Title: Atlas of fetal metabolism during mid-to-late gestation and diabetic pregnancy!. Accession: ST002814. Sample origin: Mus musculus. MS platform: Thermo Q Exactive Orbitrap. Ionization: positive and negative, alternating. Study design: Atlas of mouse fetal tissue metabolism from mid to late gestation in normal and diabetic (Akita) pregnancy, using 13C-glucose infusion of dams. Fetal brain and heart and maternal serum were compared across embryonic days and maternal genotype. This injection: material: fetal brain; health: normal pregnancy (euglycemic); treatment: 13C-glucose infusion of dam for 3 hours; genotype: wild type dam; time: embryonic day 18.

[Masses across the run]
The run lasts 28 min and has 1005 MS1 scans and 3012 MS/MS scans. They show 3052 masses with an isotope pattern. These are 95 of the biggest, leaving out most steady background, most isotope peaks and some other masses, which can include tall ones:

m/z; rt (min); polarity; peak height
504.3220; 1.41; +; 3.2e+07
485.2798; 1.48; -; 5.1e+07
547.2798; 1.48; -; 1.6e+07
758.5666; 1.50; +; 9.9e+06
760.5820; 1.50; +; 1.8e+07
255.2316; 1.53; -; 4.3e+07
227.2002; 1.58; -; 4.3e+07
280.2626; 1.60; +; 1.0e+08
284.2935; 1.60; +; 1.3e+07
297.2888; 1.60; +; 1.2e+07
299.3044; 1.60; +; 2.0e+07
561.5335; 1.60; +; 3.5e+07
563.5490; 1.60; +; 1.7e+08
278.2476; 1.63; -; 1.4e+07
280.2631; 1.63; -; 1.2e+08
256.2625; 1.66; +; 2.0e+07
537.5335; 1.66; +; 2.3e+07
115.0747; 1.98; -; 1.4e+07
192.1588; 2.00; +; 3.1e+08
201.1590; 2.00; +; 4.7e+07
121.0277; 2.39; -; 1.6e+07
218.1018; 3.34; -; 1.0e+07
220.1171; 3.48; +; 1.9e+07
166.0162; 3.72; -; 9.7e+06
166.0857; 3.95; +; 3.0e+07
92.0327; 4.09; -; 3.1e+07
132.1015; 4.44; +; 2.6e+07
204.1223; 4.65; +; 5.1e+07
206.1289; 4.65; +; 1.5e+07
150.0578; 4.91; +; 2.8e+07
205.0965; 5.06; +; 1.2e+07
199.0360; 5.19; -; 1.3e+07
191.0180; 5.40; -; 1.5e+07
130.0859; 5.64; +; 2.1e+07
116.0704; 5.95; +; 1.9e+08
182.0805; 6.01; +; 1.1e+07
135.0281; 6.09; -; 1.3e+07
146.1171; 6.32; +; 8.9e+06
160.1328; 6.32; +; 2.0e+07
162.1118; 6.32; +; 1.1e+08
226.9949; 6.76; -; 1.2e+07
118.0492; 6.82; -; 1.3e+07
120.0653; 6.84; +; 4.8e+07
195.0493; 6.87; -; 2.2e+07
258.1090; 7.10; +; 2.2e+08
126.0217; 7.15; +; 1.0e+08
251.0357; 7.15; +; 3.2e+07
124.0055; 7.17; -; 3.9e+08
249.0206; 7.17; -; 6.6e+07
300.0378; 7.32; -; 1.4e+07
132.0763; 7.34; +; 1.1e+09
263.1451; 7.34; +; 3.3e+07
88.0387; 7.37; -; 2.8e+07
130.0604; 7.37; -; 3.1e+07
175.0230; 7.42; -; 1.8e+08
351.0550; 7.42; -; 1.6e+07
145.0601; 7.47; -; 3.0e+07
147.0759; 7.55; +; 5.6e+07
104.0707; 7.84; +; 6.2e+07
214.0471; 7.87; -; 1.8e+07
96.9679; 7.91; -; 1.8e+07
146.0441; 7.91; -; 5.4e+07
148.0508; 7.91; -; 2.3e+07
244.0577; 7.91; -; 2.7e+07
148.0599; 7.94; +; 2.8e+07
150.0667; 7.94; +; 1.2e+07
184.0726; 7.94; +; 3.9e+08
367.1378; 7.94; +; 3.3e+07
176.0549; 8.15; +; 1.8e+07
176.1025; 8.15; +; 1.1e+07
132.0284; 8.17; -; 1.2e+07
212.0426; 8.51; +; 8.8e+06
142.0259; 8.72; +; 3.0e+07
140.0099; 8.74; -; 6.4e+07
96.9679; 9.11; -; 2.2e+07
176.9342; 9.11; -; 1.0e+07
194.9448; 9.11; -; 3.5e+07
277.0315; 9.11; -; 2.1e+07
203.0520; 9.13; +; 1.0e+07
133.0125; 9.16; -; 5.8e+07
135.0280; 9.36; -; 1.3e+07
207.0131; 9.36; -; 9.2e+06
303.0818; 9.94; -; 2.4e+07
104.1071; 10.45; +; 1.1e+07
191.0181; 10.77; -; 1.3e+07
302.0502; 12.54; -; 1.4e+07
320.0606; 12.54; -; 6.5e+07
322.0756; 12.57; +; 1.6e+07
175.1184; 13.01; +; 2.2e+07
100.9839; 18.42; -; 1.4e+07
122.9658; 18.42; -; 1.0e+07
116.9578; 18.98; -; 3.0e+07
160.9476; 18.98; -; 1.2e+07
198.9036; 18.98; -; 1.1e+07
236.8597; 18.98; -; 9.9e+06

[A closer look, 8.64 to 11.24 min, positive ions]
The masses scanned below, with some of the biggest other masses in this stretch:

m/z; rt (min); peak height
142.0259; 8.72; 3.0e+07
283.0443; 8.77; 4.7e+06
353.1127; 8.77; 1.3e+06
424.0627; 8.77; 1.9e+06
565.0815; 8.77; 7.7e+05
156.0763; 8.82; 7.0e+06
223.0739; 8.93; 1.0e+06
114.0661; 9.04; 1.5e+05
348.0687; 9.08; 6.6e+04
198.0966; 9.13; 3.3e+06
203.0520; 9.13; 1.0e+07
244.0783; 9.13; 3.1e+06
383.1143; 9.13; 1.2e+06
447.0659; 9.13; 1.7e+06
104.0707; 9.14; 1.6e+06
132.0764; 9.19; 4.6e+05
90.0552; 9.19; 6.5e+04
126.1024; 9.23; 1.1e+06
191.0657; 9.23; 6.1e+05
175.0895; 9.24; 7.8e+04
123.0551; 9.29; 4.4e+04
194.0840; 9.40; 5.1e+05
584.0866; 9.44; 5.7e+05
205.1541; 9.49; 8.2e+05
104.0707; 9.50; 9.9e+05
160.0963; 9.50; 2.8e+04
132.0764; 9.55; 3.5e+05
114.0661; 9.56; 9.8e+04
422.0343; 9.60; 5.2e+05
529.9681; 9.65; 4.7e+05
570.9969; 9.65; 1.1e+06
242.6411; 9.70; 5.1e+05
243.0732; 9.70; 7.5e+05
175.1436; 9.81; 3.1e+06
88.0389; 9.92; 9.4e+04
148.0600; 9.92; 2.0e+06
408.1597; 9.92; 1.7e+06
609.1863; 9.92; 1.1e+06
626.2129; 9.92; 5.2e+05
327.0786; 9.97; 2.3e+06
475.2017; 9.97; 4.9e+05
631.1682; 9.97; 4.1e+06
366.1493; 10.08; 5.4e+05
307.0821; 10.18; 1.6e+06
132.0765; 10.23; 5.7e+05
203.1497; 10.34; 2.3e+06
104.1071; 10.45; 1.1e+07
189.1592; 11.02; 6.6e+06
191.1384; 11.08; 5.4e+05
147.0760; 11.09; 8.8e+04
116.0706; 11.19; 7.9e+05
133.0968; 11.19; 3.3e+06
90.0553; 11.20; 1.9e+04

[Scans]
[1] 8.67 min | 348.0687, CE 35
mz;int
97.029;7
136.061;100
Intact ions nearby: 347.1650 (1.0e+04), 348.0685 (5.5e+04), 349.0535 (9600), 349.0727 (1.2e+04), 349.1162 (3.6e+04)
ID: Tentatively adenosine 5'-monophosphate, Nc1ncnc2c1ncn2C1OC(COP(=O)(O)O)C(O)C1O (C10H14N5O7P, [M+H]+).
Fragment ions:
  97.029: C5H5O2+
Ranked candidates for C10H14N5O7P [M+H]+:
  adenosine 5'-monophosphate, Nc1ncnc2c1ncn2C1OC(COP(=O)(O)O)C(O)C1O, p=55%
  2'-Adenylic acid, Nc1ncnc2c1ncn2C1OC(CO)C(O)C1OP(=O)(O)O, p=8%
  not listed, p=37%

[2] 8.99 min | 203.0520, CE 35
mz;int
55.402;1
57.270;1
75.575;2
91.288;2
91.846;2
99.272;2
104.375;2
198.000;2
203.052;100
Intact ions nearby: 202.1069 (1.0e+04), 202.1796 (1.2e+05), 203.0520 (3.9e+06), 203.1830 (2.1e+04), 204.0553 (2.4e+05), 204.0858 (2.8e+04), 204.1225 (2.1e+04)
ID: Tentative composition C6H12NaO6+. This ion alone may not settle the call.

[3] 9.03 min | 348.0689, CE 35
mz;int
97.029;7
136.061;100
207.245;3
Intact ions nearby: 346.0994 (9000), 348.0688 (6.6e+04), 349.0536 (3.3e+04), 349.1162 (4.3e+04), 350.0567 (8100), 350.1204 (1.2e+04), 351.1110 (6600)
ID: Tentatively adenosine 5'-monophosphate, Nc1ncnc2c1ncn2C1OC(COP(=O)(O)O)C(O)C1O (C10H14N5O7P, [M+H]+).
Fragment ions:
  97.029: C5H5O2+
Ranked candidates for C10H14N5O7P [M+H]+:
  adenosine 5'-monophosphate, Nc1ncnc2c1ncn2C1OC(COP(=O)(O)O)C(O)C1O, p=55%
  2'-Adenylic acid, Nc1ncnc2c1ncn2C1OC(CO)C(O)C1OP(=O)(O)O, p=11%
  N=c1ncn(C2OC(COP(=O)(O)O)C(O)C2O)c2nc[nH]c12, p=4%
  Alpha-adenosine monophosphate, Nc1ncnc2ncn(C3OC(COP(=O)(O)O)C(O)C3O)c12, p=4%
  3'-AMP, Nc1ncnc2c1ncn2C1OC(CO)C(OP(=O)(O)O)C1O, p=3%
  not listed, p=23%

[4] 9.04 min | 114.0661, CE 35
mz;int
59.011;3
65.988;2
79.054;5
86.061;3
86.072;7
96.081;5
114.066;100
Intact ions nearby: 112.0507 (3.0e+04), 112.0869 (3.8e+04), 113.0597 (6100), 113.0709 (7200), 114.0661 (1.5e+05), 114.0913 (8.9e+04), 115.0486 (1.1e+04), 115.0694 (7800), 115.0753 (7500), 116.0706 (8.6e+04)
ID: Ion formula C4H8N3O+; adduct and structure open. A better scan would help confirm this.

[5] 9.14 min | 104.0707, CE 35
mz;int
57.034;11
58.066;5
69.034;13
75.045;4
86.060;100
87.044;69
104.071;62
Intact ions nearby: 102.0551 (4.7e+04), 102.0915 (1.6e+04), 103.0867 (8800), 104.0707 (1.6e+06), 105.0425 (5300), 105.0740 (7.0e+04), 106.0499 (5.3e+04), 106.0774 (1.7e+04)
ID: Likely gamma-Aminobutyric acid, NCCCC(=O)O (C4H9NO2, [M+H]+).
Fragment ions:
  104.071: C4H10NO2+ (precursor)
  87.044: C4H7O2+ (NH3 lost)
  86.060: C4H8NO+ (H2O lost)
  75.045: C3H7O2+ (CH3N lost)
  69.034: C4H5O+ (H2O + NH3 lost)
  58.066: C3H8N+ (CH2O2 lost)
  57.034: C3H5O+ (CH5NO lost)
Ranked candidates for C4H9NO2 [M+H]+:
  gamma-Aminobutyric acid, NCCCC(=O)O, p=73%
  not listed, p=27%

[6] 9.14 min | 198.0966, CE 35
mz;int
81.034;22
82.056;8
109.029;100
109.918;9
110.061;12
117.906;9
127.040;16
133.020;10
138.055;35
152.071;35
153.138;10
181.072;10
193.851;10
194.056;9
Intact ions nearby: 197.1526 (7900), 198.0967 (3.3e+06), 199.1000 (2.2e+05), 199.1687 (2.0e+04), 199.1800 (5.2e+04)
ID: Elutes with scan 2, and together they fit one molecule, C6H12O6, as [M+Na]+ there and [M+NH4]+ here. [M+NH4]+ of C6H12O6; probably myo-Inositol, OC1C(O)C(O)C(O)C(O)C1O or a near isomer.
Fragment ions:
  181.072: C6H13O6+ (NH3 lost)
  127.040: C6H7O3+
  109.029: C6H5O2+
  81.034: C5H5O+

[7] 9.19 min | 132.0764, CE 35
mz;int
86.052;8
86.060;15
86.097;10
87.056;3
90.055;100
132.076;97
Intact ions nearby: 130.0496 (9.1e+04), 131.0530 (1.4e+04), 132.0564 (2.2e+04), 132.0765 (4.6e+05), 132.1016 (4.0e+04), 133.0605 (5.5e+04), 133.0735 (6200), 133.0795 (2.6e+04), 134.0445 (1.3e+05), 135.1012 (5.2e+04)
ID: Tentatively Creatine, CN(CC(=O)O)C(=N)N (C4H9N3O2, [M+H]+). Class: Carboxylic acids and derivatives.
Fragment ions:
  132.076: C4H10N3O2+ (precursor)
  90.055: C3H8NO2+ (CH2N2 lost)
Ranked candidates for C4H9N3O2 [M+H]+:
  Creatine, CN(CC(=O)O)C(=N)N, p=68%
  not listed, p=32%

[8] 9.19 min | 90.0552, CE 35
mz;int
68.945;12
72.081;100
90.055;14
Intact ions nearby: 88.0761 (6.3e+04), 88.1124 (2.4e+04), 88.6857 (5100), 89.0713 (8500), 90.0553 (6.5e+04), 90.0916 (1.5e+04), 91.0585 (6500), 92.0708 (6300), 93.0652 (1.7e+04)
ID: Tentative composition C3H8NO2+. A better scan would help confirm this. Some main peaks are unassigned, so the spectrum may be mixed.

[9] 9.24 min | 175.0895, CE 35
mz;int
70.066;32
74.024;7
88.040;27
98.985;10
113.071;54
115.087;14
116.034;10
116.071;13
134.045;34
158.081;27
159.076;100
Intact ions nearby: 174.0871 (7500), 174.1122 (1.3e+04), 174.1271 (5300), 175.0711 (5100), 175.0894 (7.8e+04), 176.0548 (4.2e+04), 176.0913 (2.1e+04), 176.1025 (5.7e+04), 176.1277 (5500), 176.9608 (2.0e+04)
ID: By mass alone: 115.087 C5H11N2O+, 113.071 C5H9N2O+, 70.066 C4H8N+.

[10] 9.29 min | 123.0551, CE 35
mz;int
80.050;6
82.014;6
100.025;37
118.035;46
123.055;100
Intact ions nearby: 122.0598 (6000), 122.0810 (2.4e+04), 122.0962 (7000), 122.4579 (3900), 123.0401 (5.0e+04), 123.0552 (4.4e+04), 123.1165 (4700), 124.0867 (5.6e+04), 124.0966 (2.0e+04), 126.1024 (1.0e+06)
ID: Tentative composition C6H7N2O+. A better scan would help confirm this. The spectrum may be mixed.

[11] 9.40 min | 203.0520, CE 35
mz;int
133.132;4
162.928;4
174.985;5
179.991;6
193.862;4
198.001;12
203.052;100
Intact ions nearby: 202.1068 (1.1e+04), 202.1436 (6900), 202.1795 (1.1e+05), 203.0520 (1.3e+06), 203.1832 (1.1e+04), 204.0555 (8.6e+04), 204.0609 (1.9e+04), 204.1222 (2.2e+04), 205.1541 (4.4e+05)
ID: This mass peaks at the same time as that of scan 6, and the two masses fit one molecule, C6H12O6, as [M+NH4]+ there and [M+Na]+ here. The ion is then C6H12NaO6+.

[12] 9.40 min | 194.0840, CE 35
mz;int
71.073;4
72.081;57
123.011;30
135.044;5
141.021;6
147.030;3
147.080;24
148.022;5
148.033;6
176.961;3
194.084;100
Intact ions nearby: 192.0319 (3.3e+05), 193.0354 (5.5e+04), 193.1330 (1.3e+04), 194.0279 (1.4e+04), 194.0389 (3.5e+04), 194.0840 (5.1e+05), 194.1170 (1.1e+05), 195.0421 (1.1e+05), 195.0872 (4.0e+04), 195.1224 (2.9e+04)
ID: Tentative composition C7H16NO3S+.
Fragment ions:
  194.084: C7H16NO3S+ (precursor)
  123.011: C3H7O3S+ (C4H9N lost)
  72.081: C4H10N+

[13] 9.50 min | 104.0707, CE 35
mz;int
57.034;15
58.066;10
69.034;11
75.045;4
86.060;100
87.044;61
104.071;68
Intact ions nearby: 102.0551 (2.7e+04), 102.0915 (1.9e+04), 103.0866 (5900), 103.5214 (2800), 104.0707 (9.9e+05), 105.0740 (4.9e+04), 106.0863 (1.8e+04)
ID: Likely gamma-Aminobutyric acid, NCCCC(=O)O (C4H9NO2, [M+H]+).
Fragment ions:
  104.071: C4H10NO2+ (precursor)
  87.044: C4H7O2+ (NH3 lost)
  86.060: C4H8NO+ (H2O lost)
  69.034: C4H5O+ (H2O + NH3 lost)
  58.066: C3H8N+ (CH2O2 lost)
  57.034: C3H5O+ (CH5NO lost)
Ranked candidates for C4H9NO2 [M+H]+:
  gamma-Aminobutyric acid, NCCCC(=O)O, p=72%
  not listed, p=28%

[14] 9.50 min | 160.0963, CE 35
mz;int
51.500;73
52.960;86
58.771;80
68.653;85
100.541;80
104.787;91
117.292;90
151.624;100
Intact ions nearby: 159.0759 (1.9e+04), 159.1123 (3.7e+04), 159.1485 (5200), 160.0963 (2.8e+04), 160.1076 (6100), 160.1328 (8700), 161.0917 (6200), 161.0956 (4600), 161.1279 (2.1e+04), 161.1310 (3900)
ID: Ion formula C7H14NO3+; adduct and structure open. A better scan would help confirm this. Some main peaks are unassigned, so the spectrum may be mixed.

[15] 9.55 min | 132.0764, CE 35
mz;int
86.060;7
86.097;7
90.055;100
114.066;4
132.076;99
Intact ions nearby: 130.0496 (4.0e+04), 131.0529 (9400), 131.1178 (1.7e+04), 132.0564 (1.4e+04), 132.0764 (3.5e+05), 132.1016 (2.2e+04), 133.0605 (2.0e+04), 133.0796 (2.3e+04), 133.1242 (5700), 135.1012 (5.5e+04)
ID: Tentatively Creatine, CN(CC(=O)O)C(=N)N (C4H9N3O2, [M+H]+). Class: Carboxylic acids and derivatives.
Fragment ions:
  132.076: C4H10N3O2+ (precursor)
  90.055: C3H8NO2+ (CH2N2 lost)
Ranked candidates for C4H9N3O2 [M+H]+:
  Creatine, CN(CC(=O)O)C(=N)N, p=68%
  not listed, p=32%

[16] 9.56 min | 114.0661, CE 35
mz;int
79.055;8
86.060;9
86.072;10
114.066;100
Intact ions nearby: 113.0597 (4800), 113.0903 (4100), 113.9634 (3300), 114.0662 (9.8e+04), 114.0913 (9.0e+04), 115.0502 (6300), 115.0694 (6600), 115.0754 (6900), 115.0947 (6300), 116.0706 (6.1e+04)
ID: Likely formula C4H7N3O ([M+H]+, ion C4H8N3O+). The spectrum may be mixed.

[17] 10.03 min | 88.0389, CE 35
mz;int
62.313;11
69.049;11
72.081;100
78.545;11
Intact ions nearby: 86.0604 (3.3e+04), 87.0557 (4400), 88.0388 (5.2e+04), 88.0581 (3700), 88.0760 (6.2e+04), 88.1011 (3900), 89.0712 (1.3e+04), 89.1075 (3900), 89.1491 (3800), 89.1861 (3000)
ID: Ion formula C3H6NO2+; adduct and structure open. A better scan would help confirm this. Some main peaks are unassigned, so the spectrum may be mixed. The spectrum may be mixed.

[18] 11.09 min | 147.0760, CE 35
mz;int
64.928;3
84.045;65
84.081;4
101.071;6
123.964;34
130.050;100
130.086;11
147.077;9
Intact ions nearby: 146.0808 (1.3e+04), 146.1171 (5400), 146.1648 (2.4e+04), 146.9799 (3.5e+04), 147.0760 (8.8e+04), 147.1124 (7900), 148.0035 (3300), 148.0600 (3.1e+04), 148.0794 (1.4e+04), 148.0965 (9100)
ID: [M+H]+ of C5H10N2O3; a weak lead is Glutamine, NC(=O)CCC(N)C(=O)O or something close to it. Class: Carboxylic acids and derivatives.
Fragment ions:
  147.077: C5H11N2O3+ (precursor)
  130.050: C5H8NO3+ (NH3 lost)
  101.071: C4H9N2O+ (CH2O2 lost)
  84.045: C4H6NO+ (CH5NO2 lost)
Ranked candidates for C5H10N2O3 [M+H]+:
  Glutamine, NC(=O)CCC(N)C(=O)O, p=46%
  not listed, p=54%

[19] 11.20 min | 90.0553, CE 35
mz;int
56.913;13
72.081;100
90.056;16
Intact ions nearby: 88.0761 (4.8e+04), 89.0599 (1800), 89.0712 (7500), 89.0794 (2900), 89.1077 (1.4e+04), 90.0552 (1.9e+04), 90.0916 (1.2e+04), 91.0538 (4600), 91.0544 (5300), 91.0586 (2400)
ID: Tentative composition C3H8NO2+. A better scan would help confirm this. Some main peaks are unassigned, so the spectrum may be mixed.

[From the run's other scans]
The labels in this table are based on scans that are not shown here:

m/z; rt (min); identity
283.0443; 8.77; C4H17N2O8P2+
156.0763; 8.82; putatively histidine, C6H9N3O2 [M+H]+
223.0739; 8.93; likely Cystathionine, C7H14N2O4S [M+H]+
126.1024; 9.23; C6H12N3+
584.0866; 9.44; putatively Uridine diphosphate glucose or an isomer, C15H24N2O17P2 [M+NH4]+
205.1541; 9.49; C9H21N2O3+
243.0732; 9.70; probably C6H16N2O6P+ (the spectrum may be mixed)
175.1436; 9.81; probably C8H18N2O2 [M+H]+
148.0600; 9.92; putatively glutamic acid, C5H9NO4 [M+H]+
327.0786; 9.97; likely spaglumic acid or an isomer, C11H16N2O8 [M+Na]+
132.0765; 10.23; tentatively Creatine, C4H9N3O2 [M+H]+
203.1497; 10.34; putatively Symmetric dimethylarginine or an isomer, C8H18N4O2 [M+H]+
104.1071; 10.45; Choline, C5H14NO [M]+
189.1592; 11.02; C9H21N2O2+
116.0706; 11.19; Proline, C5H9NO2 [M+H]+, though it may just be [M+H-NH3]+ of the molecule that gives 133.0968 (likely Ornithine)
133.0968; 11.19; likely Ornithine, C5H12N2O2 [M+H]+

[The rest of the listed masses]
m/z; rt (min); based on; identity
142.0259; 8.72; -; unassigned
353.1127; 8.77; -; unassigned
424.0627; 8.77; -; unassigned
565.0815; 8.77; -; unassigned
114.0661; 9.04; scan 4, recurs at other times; probably C4H8N3O+ (perhaps background, or a peak's tail)
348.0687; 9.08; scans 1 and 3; tentatively adenosine 5'-monophosphate, C10H14N5O7P [M+H]+
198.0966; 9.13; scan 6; likely myo-Inositol or an isomer, C6H12O6 [M+NH4]+
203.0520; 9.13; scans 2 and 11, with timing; probably [M+Na]+ of the molecule that gives 198.0966 (likely myo-Inositol or an isomer)
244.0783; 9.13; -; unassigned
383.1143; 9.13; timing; probably [2M+Na]+ of the molecule that gives 198.0966 (likely myo-Inositol or an isomer)
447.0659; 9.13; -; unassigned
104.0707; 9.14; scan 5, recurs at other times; likely gamma-Aminobutyric acid, C4H9NO2 [M+H]+ (perhaps background, or a peak's tail)
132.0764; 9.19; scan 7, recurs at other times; tentatively Creatine, C4H9N3O2 [M+H]+ (perhaps background, or a peak's tail)
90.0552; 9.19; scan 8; tentatively C3H8NO2+ (the spectrum may be mixed)
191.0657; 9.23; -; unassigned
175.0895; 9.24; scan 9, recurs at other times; unassigned (perhaps background, or a peak's tail)
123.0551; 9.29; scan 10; tentatively C6H7N2O+ (the spectrum may be mixed)
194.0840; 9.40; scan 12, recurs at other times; tentatively C7H16NO3S+ (perhaps background, or a peak's tail)
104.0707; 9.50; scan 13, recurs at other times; likely gamma-Aminobutyric acid, C4H9NO2 [M+H]+ (perhaps background, or a peak's tail)
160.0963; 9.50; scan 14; probably C7H14NO3+ (the spectrum may be mixed)
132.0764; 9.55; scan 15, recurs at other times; tentatively Creatine, C4H9N3O2 [M+H]+ (perhaps background, or a peak's tail)
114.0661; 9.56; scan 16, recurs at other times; probably C4H7N3O [M+H]+ (the spectrum may be mixed) (perhaps background, or a peak's tail)
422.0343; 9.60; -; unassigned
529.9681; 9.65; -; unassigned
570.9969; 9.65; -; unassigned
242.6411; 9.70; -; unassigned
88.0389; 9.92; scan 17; probably C3H6NO2+ (the spectrum may be mixed)
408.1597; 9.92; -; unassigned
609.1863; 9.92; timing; probably [2M+H]+ of the molecule that gives 327.0786 (likely spaglumic acid or an isomer)
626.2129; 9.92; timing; probably [2M+NH4]+ of the molecule that gives 327.0786 (likely spaglumic acid or an isomer)
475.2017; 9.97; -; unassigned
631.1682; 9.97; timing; probably [2M+Na]+ of the molecule that gives 327.0786 (likely spaglumic acid or an isomer)
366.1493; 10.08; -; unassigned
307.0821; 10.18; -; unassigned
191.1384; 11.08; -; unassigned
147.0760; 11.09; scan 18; tentatively Glutamine or an isomer, C5H10N2O3 [M+H]+
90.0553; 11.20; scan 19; tentatively C3H8NO2+ (the spectrum may be mixed)

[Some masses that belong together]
- At 9.13 min, 3 masses probably come from one molecule, likely myo-Inositol or an isomer (C6H12O6): 198.0966 [M+NH4]+, 203.0520 [M+Na]+ and 383.1143 [2M+Na]+.
- At 9.97 min, 4 masses probably come from one molecule, likely spaglumic acid or an isomer (C11H16N2O8): 327.0786 [M+Na]+, 609.1863 [2M+H]+, 631.1682 [2M+Na]+ and 626.2129 [2M+NH4]+.